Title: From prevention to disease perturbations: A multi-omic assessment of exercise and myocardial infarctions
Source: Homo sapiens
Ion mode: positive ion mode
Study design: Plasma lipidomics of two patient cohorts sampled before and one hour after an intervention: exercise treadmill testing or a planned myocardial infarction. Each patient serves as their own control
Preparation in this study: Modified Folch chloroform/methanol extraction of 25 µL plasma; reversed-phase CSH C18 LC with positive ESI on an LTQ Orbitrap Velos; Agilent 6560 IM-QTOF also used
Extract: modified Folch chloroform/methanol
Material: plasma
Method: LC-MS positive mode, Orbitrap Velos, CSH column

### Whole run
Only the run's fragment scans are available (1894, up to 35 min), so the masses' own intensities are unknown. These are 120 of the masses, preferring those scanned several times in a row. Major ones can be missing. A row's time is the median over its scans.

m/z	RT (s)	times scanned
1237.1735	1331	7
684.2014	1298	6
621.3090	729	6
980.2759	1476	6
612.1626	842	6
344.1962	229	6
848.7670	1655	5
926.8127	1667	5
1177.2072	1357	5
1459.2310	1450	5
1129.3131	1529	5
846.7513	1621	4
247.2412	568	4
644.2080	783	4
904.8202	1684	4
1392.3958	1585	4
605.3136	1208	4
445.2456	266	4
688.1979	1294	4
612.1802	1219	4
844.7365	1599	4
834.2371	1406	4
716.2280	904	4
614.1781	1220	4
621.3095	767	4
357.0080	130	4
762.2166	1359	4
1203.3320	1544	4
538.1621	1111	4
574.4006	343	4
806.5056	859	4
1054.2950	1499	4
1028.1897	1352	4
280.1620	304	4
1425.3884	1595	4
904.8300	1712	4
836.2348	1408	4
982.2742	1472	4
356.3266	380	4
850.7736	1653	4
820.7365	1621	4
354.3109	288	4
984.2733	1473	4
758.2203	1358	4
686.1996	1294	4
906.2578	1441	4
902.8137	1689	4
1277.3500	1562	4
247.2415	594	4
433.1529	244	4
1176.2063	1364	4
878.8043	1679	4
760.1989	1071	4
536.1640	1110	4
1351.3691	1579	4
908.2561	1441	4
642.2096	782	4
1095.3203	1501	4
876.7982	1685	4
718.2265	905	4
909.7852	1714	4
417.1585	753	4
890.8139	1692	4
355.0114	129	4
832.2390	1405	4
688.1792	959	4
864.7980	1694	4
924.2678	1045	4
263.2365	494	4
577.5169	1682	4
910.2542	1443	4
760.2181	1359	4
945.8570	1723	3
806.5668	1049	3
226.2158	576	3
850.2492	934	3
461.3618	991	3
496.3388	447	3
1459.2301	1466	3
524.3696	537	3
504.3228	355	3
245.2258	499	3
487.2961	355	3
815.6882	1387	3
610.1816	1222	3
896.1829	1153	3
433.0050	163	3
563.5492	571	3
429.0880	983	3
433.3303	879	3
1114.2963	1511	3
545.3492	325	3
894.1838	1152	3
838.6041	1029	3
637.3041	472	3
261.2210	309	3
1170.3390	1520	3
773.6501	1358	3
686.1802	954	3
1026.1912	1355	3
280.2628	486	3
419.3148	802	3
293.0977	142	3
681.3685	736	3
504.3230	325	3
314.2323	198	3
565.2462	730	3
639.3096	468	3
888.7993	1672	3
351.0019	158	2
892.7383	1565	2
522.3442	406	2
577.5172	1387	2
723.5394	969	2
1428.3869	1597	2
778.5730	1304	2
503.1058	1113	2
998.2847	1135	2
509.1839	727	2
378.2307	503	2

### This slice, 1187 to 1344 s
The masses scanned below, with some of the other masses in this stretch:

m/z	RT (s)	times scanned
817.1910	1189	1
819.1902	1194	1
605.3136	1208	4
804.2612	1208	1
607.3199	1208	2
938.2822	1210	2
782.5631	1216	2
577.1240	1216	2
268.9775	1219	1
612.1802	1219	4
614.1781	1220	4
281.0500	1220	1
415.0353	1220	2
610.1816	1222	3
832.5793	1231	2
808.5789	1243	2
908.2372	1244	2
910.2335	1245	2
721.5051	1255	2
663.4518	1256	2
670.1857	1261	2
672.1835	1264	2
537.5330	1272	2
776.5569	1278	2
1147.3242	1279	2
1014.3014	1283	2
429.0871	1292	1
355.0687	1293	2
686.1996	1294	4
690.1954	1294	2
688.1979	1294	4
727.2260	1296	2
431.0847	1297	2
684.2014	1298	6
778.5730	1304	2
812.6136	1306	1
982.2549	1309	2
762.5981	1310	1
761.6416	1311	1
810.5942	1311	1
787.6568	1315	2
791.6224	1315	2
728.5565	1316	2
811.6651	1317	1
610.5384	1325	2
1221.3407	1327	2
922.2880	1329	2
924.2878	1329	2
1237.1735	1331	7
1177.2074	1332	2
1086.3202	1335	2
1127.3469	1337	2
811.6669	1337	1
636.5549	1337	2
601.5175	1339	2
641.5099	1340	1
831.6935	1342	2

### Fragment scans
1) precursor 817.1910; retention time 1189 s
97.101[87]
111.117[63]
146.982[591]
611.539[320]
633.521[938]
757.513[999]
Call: Fragments with one fitting formula: 111.117 C8H15+, 97.101 C7H13+.

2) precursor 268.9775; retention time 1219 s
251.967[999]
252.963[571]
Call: Likely inorganic or metal-containing ion. Confidence 0.80.

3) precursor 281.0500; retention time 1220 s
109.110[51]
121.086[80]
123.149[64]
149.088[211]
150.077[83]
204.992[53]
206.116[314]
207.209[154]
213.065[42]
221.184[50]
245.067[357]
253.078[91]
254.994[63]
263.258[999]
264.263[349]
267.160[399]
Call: Unknown.

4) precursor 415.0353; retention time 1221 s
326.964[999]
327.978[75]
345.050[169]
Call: Likely inorganic or metal-containing ion. This scan alone may not settle the call. Confidence 0.78.

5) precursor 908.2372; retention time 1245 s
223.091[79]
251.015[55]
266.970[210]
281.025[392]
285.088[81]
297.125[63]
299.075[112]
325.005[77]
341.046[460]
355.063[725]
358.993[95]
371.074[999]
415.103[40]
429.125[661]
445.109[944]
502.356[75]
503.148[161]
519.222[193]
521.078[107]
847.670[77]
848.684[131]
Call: Likely siloxane background ion. This scan alone may not settle the call. Confidence 0.93.

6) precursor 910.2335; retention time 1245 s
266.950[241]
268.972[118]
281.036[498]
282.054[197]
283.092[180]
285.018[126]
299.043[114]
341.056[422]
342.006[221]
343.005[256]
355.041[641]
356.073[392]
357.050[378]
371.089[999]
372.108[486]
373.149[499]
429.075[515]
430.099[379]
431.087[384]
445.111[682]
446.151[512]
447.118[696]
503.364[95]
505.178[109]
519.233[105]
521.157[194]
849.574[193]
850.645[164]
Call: Likely siloxane background ion. This scan alone may not settle the call. Confidence 0.93.

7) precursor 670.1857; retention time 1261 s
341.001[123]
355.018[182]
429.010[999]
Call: Likely siloxane background ion. This scan alone may not settle the call. Confidence 0.93.

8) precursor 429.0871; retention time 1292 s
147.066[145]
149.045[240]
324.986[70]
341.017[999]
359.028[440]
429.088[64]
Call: Likely siloxane background ion. Confidence 0.95.

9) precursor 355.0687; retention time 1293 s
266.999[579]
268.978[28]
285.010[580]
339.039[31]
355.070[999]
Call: Likely siloxane background ion. Confidence 0.95.

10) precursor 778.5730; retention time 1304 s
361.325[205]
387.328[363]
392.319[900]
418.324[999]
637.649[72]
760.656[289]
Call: Best ion formula, uncertain: C45H81NO7P+.

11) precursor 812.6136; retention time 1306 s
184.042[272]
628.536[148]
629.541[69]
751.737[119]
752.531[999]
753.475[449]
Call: Composition C46H87NO8P+; not identified further. This scan alone may not settle the call.

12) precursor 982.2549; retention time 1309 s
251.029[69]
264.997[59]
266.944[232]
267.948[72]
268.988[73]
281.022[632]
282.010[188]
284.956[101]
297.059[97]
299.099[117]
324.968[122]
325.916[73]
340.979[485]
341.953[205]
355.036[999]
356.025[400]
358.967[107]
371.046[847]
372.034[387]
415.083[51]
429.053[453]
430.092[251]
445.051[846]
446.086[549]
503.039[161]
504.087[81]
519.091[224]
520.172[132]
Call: Likely siloxane background ion. This scan alone may not settle the call. Confidence 0.93.

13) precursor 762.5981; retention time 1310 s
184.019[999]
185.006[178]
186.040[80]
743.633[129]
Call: Best ion formula, uncertain: C42H85NO8P+. Much of the strong signal is not assigned to this ion.

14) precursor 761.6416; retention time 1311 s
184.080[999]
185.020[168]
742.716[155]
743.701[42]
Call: Best ion formula, uncertain: C43H88N2O6P+. What was isolated is the M+2 isotope of that ion.

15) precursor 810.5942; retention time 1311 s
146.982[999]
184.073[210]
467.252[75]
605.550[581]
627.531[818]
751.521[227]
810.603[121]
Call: Composition C44H86NNaO8P+; not identified further. This scan alone may not settle the call. Confidence 0.91.
Peaks: 146.982 = C2H5NaO4P+; 467.252 = C23H41NaO6P+; 605.550 = C39H73O4+; 627.531 = C39H72NaO4+; 751.521 = C41H77NaO8P+ (C3H9N lost); 810.603 = precursor

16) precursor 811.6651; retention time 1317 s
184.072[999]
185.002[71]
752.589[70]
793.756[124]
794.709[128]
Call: Best ion formula, uncertain: C47H92N2O6P+.

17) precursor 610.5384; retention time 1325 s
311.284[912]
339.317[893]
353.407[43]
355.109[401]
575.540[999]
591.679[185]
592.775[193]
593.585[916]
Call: Composition C37H72NO5+; not identified further. This scan alone may not settle the call. Much of the strong signal is not assigned to this ion.

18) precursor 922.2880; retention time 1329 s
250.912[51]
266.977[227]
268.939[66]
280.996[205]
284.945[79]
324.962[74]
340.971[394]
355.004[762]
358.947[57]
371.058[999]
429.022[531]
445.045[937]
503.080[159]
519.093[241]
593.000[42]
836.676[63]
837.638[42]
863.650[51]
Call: Likely siloxane background ion. This scan alone may not settle the call. Confidence 0.93.

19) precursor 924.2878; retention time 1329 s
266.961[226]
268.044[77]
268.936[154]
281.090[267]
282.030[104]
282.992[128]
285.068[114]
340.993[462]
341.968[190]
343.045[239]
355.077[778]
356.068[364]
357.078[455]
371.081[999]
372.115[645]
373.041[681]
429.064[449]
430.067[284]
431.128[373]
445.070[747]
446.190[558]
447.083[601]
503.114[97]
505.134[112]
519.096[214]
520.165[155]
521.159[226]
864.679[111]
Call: Likely siloxane background ion. This scan alone may not settle the call. Confidence 0.93.

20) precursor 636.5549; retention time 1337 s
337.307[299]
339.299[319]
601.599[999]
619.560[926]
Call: Likely inorganic or metal-containing ion. Confidence 0.80.

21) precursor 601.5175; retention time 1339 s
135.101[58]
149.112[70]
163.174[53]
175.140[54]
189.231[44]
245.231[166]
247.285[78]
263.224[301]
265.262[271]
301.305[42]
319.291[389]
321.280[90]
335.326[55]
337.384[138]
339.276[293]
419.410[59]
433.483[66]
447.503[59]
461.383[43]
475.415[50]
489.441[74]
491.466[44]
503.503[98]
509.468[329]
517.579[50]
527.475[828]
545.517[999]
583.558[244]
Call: Best ion formula, uncertain: C39H69O4+. Much of the strong signal is not assigned to this ion.

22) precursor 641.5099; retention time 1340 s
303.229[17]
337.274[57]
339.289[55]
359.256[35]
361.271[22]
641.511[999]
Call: Ion C39H70NaO5+, likely [M+Na]+ of C39H70O5; structure open. Confidence 0.97. Class: Glycerolipids.
Peaks: 303.229 = C18H32NaO2+; 337.274 = C21H37O3+; 339.289 = C21H39O3+; 359.256 = C21H36NaO3+; 361.271 = C21H38NaO3+; 641.511 = precursor

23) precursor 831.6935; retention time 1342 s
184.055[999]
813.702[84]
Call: Best ion formula, uncertain: C47H96N2O7P+. This scan alone may not settle the call. Much of the strong signal is not assigned to this ion.

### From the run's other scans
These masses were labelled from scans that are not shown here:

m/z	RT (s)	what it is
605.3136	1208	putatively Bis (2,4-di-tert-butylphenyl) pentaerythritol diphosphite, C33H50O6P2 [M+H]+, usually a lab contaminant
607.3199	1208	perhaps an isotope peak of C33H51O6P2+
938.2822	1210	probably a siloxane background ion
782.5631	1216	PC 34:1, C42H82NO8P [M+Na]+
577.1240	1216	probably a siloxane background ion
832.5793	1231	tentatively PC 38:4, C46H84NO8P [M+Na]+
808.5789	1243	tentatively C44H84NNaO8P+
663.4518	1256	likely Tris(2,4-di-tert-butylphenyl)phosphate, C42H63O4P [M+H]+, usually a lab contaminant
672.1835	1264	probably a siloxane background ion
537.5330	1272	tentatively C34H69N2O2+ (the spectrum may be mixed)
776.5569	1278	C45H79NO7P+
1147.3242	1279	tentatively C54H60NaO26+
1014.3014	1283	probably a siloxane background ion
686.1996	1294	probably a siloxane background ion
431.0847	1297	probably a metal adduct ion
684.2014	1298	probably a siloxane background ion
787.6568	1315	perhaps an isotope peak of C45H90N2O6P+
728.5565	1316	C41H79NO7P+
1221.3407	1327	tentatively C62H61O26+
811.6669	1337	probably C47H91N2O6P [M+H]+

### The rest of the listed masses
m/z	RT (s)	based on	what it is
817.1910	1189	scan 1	no label
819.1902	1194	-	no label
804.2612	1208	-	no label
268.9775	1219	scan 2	probably an inorganic or metal-containing ion
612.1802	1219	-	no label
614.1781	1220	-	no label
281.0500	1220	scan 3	no label
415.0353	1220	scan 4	probably an inorganic or metal-containing ion
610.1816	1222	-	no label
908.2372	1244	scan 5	probably a siloxane background ion
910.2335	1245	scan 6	probably a siloxane background ion
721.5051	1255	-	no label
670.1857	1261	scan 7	probably a siloxane background ion
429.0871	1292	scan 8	probably a siloxane background ion
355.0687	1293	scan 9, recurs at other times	probably a siloxane background ion (perhaps background, or a peak's tail)
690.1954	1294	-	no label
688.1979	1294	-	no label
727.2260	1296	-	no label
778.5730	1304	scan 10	tentatively C45H81NO7P+
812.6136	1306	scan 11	probably C46H87NO8P+
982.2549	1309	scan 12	probably a siloxane background ion
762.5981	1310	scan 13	tentatively C42H85NO8P+ (the spectrum may be mixed)
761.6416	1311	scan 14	perhaps an isotope peak of C43H88N2O6P+
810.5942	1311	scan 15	probably C44H86NNaO8P+
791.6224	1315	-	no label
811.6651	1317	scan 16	tentatively C47H92N2O6P+
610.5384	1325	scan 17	probably C37H72NO5+ (the spectrum may be mixed)
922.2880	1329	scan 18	probably a siloxane background ion
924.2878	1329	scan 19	probably a siloxane background ion
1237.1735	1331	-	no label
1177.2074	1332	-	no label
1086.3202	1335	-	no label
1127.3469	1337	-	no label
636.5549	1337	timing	probably [M+NH4]+ of the molecule that gives 641.5099 (C39H70O5)
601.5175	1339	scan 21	tentatively C39H69O4+ (the spectrum may be mixed)
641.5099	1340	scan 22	probably C39H70O5 [M+Na]+
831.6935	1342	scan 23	tentatively C47H96N2O7P+ (the spectrum may be mixed)

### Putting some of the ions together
- At 1340 s, 2 masses probably come from one molecule, C39H70O5: 641.5099 [M+Na]+ and 636.5549 [M+NH4]+.